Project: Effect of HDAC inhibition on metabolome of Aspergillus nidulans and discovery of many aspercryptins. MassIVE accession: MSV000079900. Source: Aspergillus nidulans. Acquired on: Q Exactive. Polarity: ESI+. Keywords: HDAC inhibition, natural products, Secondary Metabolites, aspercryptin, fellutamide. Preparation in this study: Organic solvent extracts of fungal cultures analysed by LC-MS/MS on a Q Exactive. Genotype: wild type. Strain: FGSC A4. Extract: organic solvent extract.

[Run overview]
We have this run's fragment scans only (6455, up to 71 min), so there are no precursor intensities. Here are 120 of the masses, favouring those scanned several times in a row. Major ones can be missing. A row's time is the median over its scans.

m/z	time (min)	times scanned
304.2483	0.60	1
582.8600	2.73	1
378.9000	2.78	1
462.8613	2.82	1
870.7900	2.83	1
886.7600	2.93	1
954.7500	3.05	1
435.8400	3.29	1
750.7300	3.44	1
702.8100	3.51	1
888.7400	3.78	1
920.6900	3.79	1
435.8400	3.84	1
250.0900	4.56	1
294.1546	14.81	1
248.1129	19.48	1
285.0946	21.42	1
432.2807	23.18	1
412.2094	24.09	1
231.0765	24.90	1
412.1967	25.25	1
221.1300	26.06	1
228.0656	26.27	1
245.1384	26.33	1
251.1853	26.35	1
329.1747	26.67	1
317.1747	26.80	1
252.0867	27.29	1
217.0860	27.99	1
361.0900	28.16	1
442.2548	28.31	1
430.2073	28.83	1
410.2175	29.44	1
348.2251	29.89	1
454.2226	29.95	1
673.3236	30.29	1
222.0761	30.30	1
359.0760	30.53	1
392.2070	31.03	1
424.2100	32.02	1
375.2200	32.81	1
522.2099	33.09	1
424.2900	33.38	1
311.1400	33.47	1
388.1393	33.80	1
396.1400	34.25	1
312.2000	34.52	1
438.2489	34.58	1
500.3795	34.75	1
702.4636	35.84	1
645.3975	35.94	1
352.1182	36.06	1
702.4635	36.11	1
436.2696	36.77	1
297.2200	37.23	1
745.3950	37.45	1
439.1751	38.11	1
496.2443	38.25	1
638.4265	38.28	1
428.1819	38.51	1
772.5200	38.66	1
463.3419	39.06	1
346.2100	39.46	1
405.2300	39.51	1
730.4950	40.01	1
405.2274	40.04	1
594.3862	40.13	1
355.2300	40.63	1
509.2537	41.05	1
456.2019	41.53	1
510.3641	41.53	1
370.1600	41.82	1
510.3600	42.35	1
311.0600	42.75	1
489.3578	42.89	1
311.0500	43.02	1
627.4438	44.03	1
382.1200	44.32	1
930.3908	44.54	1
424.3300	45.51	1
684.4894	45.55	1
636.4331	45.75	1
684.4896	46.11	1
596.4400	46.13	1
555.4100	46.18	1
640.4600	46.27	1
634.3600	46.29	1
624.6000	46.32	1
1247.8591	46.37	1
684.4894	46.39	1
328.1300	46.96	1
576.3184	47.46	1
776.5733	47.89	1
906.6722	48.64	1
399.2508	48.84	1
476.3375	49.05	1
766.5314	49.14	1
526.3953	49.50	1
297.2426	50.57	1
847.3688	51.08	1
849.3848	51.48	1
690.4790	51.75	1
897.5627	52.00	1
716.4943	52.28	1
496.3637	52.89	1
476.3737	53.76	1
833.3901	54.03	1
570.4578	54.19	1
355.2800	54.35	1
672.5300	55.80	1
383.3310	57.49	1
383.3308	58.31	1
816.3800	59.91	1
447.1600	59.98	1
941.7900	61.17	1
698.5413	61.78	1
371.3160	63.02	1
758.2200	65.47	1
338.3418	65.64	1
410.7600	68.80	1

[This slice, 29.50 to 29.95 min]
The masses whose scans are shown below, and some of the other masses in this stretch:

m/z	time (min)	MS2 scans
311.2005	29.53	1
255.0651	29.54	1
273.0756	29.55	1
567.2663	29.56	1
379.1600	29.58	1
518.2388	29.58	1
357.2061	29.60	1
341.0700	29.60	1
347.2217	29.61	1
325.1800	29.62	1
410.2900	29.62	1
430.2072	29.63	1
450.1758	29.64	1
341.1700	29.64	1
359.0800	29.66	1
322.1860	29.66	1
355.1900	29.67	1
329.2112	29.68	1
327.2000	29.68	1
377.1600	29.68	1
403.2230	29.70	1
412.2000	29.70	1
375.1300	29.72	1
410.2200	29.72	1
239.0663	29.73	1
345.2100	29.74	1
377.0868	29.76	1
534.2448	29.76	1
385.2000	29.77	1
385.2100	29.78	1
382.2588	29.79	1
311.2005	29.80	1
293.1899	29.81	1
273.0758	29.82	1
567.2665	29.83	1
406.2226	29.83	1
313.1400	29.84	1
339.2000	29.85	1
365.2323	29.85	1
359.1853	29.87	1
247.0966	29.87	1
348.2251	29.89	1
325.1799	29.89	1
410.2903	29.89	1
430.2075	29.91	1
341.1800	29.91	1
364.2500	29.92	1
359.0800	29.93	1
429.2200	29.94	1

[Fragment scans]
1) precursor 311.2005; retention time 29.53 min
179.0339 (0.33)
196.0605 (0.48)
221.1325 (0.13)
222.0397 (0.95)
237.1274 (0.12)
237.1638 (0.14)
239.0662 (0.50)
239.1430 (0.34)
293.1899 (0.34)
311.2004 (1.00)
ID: Composition C21H27O2+; not identified further.

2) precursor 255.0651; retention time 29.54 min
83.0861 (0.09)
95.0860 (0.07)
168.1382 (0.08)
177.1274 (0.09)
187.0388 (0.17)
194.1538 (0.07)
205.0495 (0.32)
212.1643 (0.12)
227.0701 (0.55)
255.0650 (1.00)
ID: Composition C15H11O4+; not identified further.

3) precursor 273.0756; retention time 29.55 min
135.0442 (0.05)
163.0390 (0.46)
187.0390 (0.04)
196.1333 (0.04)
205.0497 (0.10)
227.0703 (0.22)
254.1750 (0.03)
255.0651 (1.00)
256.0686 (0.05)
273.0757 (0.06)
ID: Ion C15H13O5+, likely [M+H]+ of C15H12O5; structure open. (p = 0.94). Class: Benzofurans.
Structure candidates for C15H12O5 [M+H]+, most likely first:
Isopestacin, Cc1cc(O)c2c(c1)C(c1c(O)cccc1O)OC2=O: 0.19
Cc1cc(O)c2c(c1)C(=O)OC2c1c(O)cccc1O: 0.15
1,6,10-trihydroxy-8-methyl-6H-benzo[c][1]benzoxepin-11-one, Cc1cc(O)c2c(c1)C(O)Oc1cccc(O)c1C2=O: 0.05
2,3-bis(furan-2-ylmethylidene)-4-oxopentanoic acid, CC(=O)C(=Cc1ccco1)C(=Cc1ccco1)C(=O)O: 0.03
other: 0.58
Fragment ions:
135.0442 C8H7O2+
163.0390 C9H7O3+
205.0497 C11H9O4+ (loss of C4H4O)
227.0703 C14H11O3+ (loss of CH2O2)
255.0651 C15H11O4+ (loss of H2O)
273.0757 precursor

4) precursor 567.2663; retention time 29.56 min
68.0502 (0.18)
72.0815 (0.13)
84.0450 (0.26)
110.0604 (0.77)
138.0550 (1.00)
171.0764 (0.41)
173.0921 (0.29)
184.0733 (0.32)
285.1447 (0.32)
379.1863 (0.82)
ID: Small ions: 173.0921 C7H13N2O3+, 171.0764 C7H11N2O3+, 110.0604 C6H8NO+, 84.0450 C4H6NO+, 72.0815 C4H10N+, 68.0502 C4H6N+. Possible markers: 84.0450 (glutamate or glutamine fragment).

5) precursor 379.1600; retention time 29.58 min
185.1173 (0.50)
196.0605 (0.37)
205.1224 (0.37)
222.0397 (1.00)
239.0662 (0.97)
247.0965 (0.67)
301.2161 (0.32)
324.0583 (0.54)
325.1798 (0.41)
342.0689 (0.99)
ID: Reads as calcium adduct ion (CaC17H29N3O2S+). (p = 0.60)

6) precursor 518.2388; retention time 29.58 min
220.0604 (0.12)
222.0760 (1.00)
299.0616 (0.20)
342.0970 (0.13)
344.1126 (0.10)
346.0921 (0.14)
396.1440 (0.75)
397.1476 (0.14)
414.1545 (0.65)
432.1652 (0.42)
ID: Ion C27H36NO9+, likely [M+H]+ of C27H35NO9; structure open. (p = 0.78).
Fragment ions:
220.0604 C11H10NO4+
222.0760 C11H12NO4+
342.0970 C18H16NO6+
344.1126 C18H18NO6+
346.0921 C17H16NO7+
396.1440 C19H24O9+•
414.1545 C22H24NO7+
432.1652 C22H26NO8+ (loss of C5H10O)

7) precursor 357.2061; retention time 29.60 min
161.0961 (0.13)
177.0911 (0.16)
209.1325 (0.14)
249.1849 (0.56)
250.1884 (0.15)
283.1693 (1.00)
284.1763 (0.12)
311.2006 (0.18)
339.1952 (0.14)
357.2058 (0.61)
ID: Composition C22H29O4+; not identified further. (p = 0.99).
Fragment ions:
161.0961 C11H13O+
177.0911 C11H13O2+
209.1325 C16H17+
249.1849 C16H25O2+
283.1693 C19H23O2+ (loss of C3H6O2)
311.2006 C21H27O2+ (loss of CH2O2)
339.1952 C22H27O3+ (loss of H2O)
357.2058 precursor

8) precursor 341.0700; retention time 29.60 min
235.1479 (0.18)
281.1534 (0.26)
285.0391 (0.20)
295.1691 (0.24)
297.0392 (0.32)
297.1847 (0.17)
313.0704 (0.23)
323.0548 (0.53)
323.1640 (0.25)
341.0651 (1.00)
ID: Reads as calcium adduct ion (CaC14H20NO4Cl+). (p = 0.52)

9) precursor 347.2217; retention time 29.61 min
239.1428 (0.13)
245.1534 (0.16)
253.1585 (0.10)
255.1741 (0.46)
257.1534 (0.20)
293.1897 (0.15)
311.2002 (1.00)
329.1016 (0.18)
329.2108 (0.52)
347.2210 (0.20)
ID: Ion C21H31O4+, likely [M+H]+ of C21H30O4; structure open. (p = 0.84).
Structure candidates for C21H30O4 [M+H]+, most likely first:
13,14-dehydro-15-cyclohexyl Carbaprostacyclin, O=C(O)CCCC=C1CC2CC(O)C(C#CC3(O)CCCCC3)C2C1: 0.07
CC#CCCC(C)(O)C=CC1CCC(=O)C1CC=CCCCC(=O)O: 0.06
other: 0.87
Fragment ions:
245.1534 C16H21O2+
253.1585 C18H21O+
255.1741 C18H23O+ (loss of C3H8O3)
257.1534 C17H21O2+ (loss of C4H10O2)
293.1897 C21H25O+ (loss of 3 H2O)
311.2002 C21H27O2+ (loss of 2 H2O)
329.2108 C21H29O3+ (loss of H2O)
347.2210 precursor

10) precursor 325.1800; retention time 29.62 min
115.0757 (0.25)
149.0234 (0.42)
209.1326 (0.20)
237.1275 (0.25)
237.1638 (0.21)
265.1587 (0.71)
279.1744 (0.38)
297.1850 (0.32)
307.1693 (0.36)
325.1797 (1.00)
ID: Composition C21H25O3+; not identified further. (p = 0.99).
Fragment ions:
115.0757 C6H11O2+
149.0234 C8H5O3+
209.1326 C16H17+
237.1275 C17H17O+ (loss of C4H8O2)
237.1638 C18H21+ (loss of C3H4O3)
265.1587 C19H21O+ (loss of C2H4O2)
279.1744 C20H23O+ (loss of CH2O2)
297.1850 C20H25O2+ (loss of CO)
307.1693 C21H23O2+ (loss of H2O)
325.1797 precursor

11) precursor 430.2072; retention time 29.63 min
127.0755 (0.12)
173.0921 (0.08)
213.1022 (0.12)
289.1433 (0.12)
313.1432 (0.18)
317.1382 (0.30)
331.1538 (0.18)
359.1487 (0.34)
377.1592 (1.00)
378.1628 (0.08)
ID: Ion C20H32NO9+, likely [M+NH4]+ of C20H28O9; structure open. (p = 0.99).
Fragment ions:
127.0755 C7H11O2+
289.1433 C17H21O4+
313.1432 C19H21O4+
317.1382 C18H21O5+
331.1538 C19H23O5+
359.1487 C20H23O6+
377.1592 C20H25O7+ (loss of 2 H2O + NH3)

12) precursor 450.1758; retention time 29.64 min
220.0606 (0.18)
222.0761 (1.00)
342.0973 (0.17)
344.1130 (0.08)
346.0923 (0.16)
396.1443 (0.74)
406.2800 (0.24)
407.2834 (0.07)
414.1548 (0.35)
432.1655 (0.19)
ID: Ion C22H28NO9+, likely [M+H]+ of C22H27NO9; structure open. (p = 0.82).
Fragment ions:
220.0606 C11H10NO4+
222.0761 C11H12NO4+
344.1130 C18H18NO6+
346.0923 C17H16NO7+
396.1443 C22H22NO6+ (loss of 3 H2O)
414.1548 C22H24NO7+ (loss of 2 H2O)
432.1655 C22H26NO8+ (loss of H2O)

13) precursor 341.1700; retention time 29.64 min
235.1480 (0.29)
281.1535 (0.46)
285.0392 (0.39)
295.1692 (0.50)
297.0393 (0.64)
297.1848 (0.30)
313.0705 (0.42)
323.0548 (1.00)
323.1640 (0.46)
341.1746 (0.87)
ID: Unknown.

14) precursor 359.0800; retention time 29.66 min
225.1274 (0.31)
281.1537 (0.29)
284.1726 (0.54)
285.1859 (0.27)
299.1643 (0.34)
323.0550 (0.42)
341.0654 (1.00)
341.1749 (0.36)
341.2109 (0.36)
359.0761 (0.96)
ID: Reads as calcium adduct ion (CaC14H22NO5Cl+). (p = 0.51)

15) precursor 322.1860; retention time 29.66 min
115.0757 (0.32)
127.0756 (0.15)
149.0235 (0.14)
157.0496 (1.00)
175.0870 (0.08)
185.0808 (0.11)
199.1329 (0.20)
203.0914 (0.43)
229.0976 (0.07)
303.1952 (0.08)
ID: Ion C14H28NO7+, likely [M+NH4]+ of C14H24O7; structure open. A better scan would help confirm this. (p = 0.84).
Structure candidates for C14H24O7 [M+NH4]+, most likely first:
CCCCOC(=O)CC(O)(CC(=O)OCC)C(=O)OCC: 0.14
triethyl 2-ethoxypropane-1,2,3-tricarboxylate, CCOC(=O)CC(CC(=O)OCC)(OCC)C(=O)OCC: 0.06
diethyl 2-(diethoxymethyl)-3-formylbutanedioate, CCOC(=O)C(C=O)C(C(=O)OCC)C(OCC)OCC: 0.04
other: 0.76
Fragment ions:
115.0757 C6H11O2+
127.0756 C7H11O2+
149.0235 C8H5O3+
157.0496 C7H9O4+
199.1329 C11H19O3+
203.0914 C9H15O5+

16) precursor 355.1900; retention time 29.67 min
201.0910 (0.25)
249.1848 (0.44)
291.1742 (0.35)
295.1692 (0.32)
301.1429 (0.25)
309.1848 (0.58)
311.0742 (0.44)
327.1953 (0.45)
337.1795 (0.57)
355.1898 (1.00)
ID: Composition C22H27O4+; not identified further. (p = 0.99).
Fragment ions:
201.0910 C13H13O2+
291.1742 C21H23O+ (loss of CH2O2 + H2O)
295.1692 C20H23O2+ (loss of C2H4O2)
301.1429 C18H21O4+ (loss of C4H6)
309.1848 C21H25O2+ (loss of CH2O2)
327.1953 C21H27O3+ (loss of CO)
337.1795 C22H25O3+ (loss of H2O)
355.1898 precursor

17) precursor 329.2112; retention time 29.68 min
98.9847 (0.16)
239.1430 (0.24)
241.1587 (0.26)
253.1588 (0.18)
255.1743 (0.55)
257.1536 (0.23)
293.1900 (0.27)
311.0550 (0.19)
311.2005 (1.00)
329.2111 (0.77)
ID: Composition C21H29O3+; not identified further. (p = 1.00).
Fragment ions:
239.1430 C17H19O+ (loss of C4H10O2)
241.1587 C17H21O+ (loss of C4H8O2)
253.1588 C18H21O+ (loss of C3H8O2)
255.1743 C18H23O+ (loss of C3H6O2)
257.1536 C17H21O2+ (loss of C4H8O)
293.1900 C21H25O+ (loss of 2 H2O)
311.2005 C21H27O2+ (loss of H2O)
329.2111 precursor

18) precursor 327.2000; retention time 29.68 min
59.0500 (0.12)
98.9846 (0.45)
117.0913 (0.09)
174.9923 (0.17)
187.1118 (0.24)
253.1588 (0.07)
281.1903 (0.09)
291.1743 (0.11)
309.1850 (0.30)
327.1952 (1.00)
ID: Small ions: 117.0913 C6H13O2+, 59.0500 C3H7O+.

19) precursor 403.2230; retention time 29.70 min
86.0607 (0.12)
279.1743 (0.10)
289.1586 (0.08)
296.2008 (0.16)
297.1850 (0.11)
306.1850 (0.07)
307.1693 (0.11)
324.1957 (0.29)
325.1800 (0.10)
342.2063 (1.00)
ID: Tentative composition C22H31N2O5+. (p = 0.77).
Fragment ions:
86.0607 C4H8NO+
279.1743 C20H23O+
289.1586 C21H21O+
296.2008 C20H26NO+
297.1850 C20H25O2+
306.1850 C21H24NO+
307.1693 C21H23O2+
324.1957 C21H26NO2+ (loss of CH5NO3)
325.1800 C21H25O3+ (loss of CH6N2O2)
342.2063 C21H28NO3+ (loss of CH3NO2)

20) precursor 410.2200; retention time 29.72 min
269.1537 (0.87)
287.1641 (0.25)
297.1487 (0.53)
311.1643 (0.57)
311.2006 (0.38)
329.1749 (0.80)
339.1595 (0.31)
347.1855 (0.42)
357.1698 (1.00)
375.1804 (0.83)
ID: Ion C21H32NO7+, likely [M+NH4]+ of C21H28O7; structure open. (p = 0.98).
Fragment ions:
269.1537 C18H21O2+
287.1641 C18H23O3+
297.1487 C19H21O3+
311.1643 C20H23O3+
329.1749 C20H25O4+
339.1595 C21H23O4+
347.1855 C20H27O5+ (loss of CH5NO2)
357.1698 C21H25O5+ (loss of 2 H2O + NH3)
375.1804 C21H27O6+ (loss of H2O + NH3)

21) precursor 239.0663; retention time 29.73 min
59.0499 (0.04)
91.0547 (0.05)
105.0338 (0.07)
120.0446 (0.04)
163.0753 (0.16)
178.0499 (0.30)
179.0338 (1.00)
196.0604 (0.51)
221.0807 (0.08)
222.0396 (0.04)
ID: Tentative composition C10H11N2O5+. (p = 0.84).
Fragment ions:
91.0547 C7H7+
105.0338 C7H5O+
178.0499 C9H8NO3+ (loss of CH3NO2)
179.0338 C9H7O4+ (loss of CH4N2O)
196.0604 C9H10NO4+ (loss of HNCO)

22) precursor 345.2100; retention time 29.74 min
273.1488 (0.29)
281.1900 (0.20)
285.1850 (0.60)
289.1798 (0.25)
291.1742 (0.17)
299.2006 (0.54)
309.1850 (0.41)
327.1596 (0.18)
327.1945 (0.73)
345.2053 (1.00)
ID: Reads as calcium adduct ion (CaC17H36NOCl+). (p = 0.65)

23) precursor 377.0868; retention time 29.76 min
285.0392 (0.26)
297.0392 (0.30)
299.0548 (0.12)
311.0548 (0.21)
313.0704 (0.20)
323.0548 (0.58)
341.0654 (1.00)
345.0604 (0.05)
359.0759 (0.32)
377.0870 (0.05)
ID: Composition C18H17O9+; not identified further. (p = 1.00).
Fragment ions:
285.0392 C15H9O6+ (loss of C3H8O3)
297.0392 C16H9O6+
299.0548 C16H11O6+ (loss of C2H6O3)
311.0548 C17H11O6+
313.0704 C17H13O6+ (loss of CH2O2 + H2O)
323.0548 C18H11O6+ (loss of 3 H2O)
341.0654 C18H13O7+ (loss of 2 H2O)
345.0604 C17H13O8+ (loss of CH4O)
359.0759 C18H15O8+ (loss of H2O)
377.0870 precursor

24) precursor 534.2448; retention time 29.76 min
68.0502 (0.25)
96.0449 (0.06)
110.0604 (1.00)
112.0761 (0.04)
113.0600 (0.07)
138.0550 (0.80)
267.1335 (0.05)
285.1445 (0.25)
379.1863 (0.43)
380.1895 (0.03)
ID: Ranked ion formulas (unconfirmed): C26H36N3O9+ 0.23. Small ions: 113.0600 C6H9O2+, 110.0604 C6H8NO+, 96.0449 C5H6NO+, 68.0502 C4H6N+.

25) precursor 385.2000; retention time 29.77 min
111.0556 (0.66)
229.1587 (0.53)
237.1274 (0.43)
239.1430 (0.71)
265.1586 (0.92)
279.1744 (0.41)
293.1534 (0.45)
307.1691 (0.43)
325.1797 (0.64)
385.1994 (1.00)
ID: Neutral losses: C2H4O2 to 325.1797, C6H10O4 to 239.1430. Small ions: 111.0556 C5H7N2O+.

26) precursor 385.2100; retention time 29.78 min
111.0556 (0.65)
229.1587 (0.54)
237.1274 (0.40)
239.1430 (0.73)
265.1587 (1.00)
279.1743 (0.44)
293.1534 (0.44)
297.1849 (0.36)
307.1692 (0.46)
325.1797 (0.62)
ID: Reads as calcium adduct ion (CaC14H34N4O4Na+). (p = 0.67)

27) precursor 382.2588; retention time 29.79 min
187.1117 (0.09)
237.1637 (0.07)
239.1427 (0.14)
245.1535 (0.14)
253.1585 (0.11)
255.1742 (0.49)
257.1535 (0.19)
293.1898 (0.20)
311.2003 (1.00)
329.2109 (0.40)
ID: Ion C21H36NO5+, likely [M+NH4]+ of C21H32O5; structure open. (p = 0.95).
Fragment ions:
187.1117 C13H15O+
237.1637 C18H21+
253.1585 C18H21O+
255.1742 C18H23O+
293.1898 C21H25O+
311.2003 C21H27O2+
329.2109 C21H29O3+ (loss of 2 H2O + NH3)

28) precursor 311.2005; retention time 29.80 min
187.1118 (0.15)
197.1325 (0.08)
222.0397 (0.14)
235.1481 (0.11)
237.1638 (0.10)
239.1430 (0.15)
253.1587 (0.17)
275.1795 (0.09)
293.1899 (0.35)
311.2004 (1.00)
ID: Composition C21H27O2+; not identified further. (p = 1.00).
Fragment ions:
187.1118 C13H15O+
197.1325 C15H17+
235.1481 C18H19+ (loss of C3H8O2)
237.1638 C18H21+ (loss of C3H6O2)
239.1430 C17H19O+ (loss of C4H8O)
253.1587 C18H21O+ (loss of C3H6O)
275.1795 C21H23+ (loss of 2 H2O)
293.1899 C21H25O+ (loss of H2O)
311.2004 precursor

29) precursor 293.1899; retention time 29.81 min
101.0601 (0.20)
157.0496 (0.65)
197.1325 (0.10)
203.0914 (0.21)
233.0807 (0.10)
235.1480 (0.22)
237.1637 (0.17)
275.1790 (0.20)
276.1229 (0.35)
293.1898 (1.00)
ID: Tentative composition C21H25O+.

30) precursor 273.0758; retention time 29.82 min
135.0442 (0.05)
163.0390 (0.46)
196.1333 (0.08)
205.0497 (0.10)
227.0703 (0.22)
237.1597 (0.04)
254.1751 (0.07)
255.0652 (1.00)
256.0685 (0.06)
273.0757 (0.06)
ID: Ion C15H13O5+, likely [M+H]+ of C15H12O5; structure open. (p = 0.94). Class: Benzofurans.
Structure candidates for C15H12O5 [M+H]+, most likely first:
Isopestacin, Cc1cc(O)c2c(c1)C(c1c(O)cccc1O)OC2=O: 0.19
Cc1cc(O)c2c(c1)C(=O)OC2c1c(O)cccc1O: 0.15
1,6,10-trihydroxy-8-methyl-6H-benzo[c][1]benzoxepin-11-one, Cc1cc(O)c2c(c1)C(O)Oc1cccc(O)c1C2=O: 0.05
2,3-bis(furan-2-ylmethylidene)-4-oxopentanoic acid, CC(=O)C(=Cc1ccco1)C(=Cc1ccco1)C(=O)O: 0.03
other: 0.58
Fragment ions:
135.0442 C8H7O2+
163.0390 C9H7O3+
205.0497 C11H9O4+ (loss of C4H4O)
227.0703 C14H11O3+ (loss of CH2O2)
255.0652 C15H11O4+ (loss of H2O)
273.0757 precursor

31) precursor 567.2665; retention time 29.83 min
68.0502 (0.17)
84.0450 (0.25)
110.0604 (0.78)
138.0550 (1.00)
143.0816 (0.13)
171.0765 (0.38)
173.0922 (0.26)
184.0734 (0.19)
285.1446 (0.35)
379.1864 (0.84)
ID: Small ions: 173.0922 C7H13N2O3+, 171.0765 C7H11N2O3+, 143.0816 C6H11N2O2+, 110.0604 C6H8NO+, 84.0450 C4H6NO+, 68.0502 C4H6N+. Possible markers: 84.0450 (glutamate or glutamine fragment).

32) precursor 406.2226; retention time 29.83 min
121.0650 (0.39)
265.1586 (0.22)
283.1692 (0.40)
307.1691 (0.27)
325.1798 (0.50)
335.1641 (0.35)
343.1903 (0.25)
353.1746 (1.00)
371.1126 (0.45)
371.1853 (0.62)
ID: Ion C22H32NO6+, likely [M+NH4]+ of C22H28O6; structure open. (p = 0.98).
Fragment ions:
121.0650 C8H9O+
265.1586 C19H21O+
283.1692 C19H23O2+
307.1691 C21H23O2+
325.1798 C21H25O3+
335.1641 C22H23O3+
343.1903 C21H27O4+ (loss of CH5NO2)
353.1746 C22H25O4+ (loss of 2 H2O + NH3)
371.1853 C22H27O5+ (loss of H2O + NH3)

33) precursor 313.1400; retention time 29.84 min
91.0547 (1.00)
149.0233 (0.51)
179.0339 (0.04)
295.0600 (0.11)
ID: Tentative composition C14H21N2O6+. Another ion of the same compound would help confirm this. (p = 0.61).
Fragment ions:
91.0547 C7H7+
149.0233 C8H5O3+

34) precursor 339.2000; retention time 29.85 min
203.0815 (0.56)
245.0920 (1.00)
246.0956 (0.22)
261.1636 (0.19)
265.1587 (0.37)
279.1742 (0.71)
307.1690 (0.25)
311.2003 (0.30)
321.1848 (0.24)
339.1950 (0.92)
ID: Not annotated.

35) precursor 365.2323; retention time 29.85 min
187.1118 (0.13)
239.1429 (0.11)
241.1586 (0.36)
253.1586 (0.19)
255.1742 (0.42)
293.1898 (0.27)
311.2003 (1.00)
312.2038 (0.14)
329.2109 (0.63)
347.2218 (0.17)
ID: Composition C21H33O5+; not identified further. (p = 0.98).
Fragment ions:
187.1118 C13H15O+
253.1586 C18H21O+
255.1742 C18H23O+
293.1898 C21H25O+
311.2003 C21H27O2+ (loss of 3 H2O)
329.2109 C21H29O3+ (loss of 2 H2O)
347.2218 C21H31O4+ (loss of H2O)

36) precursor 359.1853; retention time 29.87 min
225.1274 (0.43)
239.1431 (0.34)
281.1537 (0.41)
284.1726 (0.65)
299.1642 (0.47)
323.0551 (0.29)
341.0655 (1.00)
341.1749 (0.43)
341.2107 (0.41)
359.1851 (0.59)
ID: Composition C21H27O5+; not identified further. (p = 0.98).
Fragment ions:
225.1274 C16H17O+
239.1431 C17H19O+
281.1537 C19H21O2+ (loss of C2H6O3)
299.1642 C19H23O3+ (loss of C2H4O2)
341.1749 C21H25O4+ (loss of H2O)
359.1851 precursor

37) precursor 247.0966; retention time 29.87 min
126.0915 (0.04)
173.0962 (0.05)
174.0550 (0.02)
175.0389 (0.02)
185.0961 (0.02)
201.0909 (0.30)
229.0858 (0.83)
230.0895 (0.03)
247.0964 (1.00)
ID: Composition C14H15O4+; not identified further. (p = 1.00).
Fragment ions:
173.0962 C12H13O+ (loss of C2H2O3)
201.0909 C13H13O2+ (loss of CH2O2)
229.0858 C14H13O3+ (loss of H2O)
247.0964 precursor

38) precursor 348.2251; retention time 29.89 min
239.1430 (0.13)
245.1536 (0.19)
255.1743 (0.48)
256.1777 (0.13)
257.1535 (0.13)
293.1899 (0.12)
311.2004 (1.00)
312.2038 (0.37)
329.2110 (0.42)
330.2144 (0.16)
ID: Ion C21H31O4+, likely [M+H]+ of C21H30O4; structure open. What was isolated is the M+1 isotope of that ion. (p = 0.78)

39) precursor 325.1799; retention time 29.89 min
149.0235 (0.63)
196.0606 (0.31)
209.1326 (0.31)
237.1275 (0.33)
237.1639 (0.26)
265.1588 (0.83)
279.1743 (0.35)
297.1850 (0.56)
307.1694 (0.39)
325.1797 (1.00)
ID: Composition C21H25O3+; not identified further. (p = 0.99).
Fragment ions:
149.0235 C8H5O3+
209.1326 C16H17+
237.1275 C17H17O+ (loss of C4H8O2)
237.1639 C18H21+ (loss of C3H4O3)
265.1588 C19H21O+ (loss of C2H4O2)
279.1743 C20H23O+ (loss of CH2O2)
297.1850 C20H25O2+ (loss of CO)
307.1694 C21H23O2+ (loss of H2O)
325.1797 precursor

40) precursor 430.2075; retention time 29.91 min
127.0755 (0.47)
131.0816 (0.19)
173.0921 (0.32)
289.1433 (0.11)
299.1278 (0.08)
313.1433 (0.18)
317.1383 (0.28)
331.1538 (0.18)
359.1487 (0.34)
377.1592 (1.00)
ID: Ion C20H32NO9+, likely [M+NH4]+ of C20H28O9; structure open. (p = 0.98).
Fragment ions:
127.0755 C7H11O2+
289.1433 C17H21O4+
299.1278 C18H19O4+
313.1433 C19H21O4+
317.1383 C18H21O5+
331.1538 C19H23O5+
359.1487 C20H23O6+
377.1592 C20H25O7+ (loss of 2 H2O + NH3)

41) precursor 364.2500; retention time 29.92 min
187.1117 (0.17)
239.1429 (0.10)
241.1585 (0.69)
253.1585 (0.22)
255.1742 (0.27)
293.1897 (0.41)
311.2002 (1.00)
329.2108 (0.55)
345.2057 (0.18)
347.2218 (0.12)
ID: Ion C21H34NO4+, likely [M+NH4]+ of C21H30O4; structure open. (p = 0.94).
Structure candidates for C21H30O4 [M+NH4]+, most likely first:
Corticosterone, CC12CCC(=O)C=C1CCC1C2C(O)CC2(C)C(C(=O)CO)CCC12: 0.13
other: 0.87
Fragment ions:
187.1117 C13H15O+
253.1585 C18H21O+
255.1742 C18H23O+
293.1897 C21H25O+
311.2002 C21H27O2+ (loss of 2 H2O + NH3)
329.2108 C21H29O3+ (loss of H2O + NH3)
347.2218 C21H31O4+ (loss of NH3)

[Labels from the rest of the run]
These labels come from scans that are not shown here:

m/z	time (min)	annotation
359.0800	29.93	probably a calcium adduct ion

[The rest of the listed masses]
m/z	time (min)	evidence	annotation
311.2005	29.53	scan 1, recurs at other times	probably C21H27O2+ (perhaps background, or a peak's tail)
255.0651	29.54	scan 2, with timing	probably [M+H-H2O]+ of the molecule that gives 273.0756 (C15H12O5)
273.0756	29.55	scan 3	probably C15H12O5 [M+H]+
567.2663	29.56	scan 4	not assigned
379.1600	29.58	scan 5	probably a calcium adduct ion
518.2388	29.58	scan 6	probably C27H35NO9 [M+H]+
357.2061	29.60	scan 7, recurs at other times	C22H29O4+ (perhaps background, or a peak's tail)
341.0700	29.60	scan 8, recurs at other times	probably a calcium adduct ion (perhaps background, or a peak's tail)
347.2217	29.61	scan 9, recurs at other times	probably C21H30O4 [M+H]+ (perhaps background, or a peak's tail)
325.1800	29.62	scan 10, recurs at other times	C21H25O3+ (perhaps background, or a peak's tail)
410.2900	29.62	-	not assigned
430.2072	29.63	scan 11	probably C20H28O9 [M+NH4]+
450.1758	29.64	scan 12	probably C22H27NO9 [M+H]+
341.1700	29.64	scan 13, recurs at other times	not assigned (perhaps background, or a peak's tail)
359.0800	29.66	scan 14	probably a calcium adduct ion
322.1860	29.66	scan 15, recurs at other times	probably C14H24O7 [M+NH4]+ (perhaps background, or a peak's tail)
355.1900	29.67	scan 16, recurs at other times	C22H27O4+ (perhaps background, or a peak's tail)
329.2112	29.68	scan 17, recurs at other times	C21H29O3+ (perhaps background, or a peak's tail)
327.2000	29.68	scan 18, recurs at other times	not assigned (perhaps background, or a peak's tail)
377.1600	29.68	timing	probably [M+H-2H2O]+ of the molecule that gives 430.2072 (C20H28O9)
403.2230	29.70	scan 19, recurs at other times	tentatively C22H31N2O5+ (perhaps background, or a peak's tail)
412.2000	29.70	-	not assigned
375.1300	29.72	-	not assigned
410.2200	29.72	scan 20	probably C21H28O7 [M+NH4]+
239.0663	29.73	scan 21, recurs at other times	tentatively C10H11N2O5+ (perhaps background, or a peak's tail)
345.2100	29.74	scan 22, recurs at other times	probably a calcium adduct ion (perhaps background, or a peak's tail)
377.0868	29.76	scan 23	C18H17O9+
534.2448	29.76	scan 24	not assigned
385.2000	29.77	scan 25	not assigned
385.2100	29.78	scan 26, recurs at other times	probably a calcium adduct ion (perhaps background, or a peak's tail)
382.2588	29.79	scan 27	probably C21H32O5 [M+NH4]+
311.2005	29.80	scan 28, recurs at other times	C21H27O2+ (perhaps background, or a peak's tail)
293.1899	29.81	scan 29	tentatively C21H25O+
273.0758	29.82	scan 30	probably C15H12O5 [M+H]+
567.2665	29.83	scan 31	not assigned
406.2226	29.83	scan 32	probably C22H28O6 [M+NH4]+
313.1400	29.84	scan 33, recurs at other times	tentatively C14H21N2O6+ (perhaps background, or a peak's tail)
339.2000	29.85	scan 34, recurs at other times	not assigned (perhaps background, or a peak's tail)
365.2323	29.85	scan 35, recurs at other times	C21H33O5+ (perhaps background, or a peak's tail)
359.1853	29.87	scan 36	C21H27O5+
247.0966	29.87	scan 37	C14H15O4+
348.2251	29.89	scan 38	perhaps an isotope peak of C21H31O4+
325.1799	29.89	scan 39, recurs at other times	C21H25O3+ (perhaps background, or a peak's tail)
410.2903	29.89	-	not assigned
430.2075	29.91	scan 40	probably C20H28O9 [M+NH4]+
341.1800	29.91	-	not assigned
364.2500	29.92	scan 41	probably C21H30O4 [M+NH4]+
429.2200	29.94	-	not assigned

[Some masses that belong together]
- At 29.55 min, 2 masses probably come from one molecule, C15H12O5: 273.0756 [M+H]+ and 255.0651 [M+H-H2O]+.
- At 29.63 min, 2 masses probably come from one molecule, C20H28O9: 430.2072 [M+NH4]+ and 377.1600 [M+H-2H2O]+.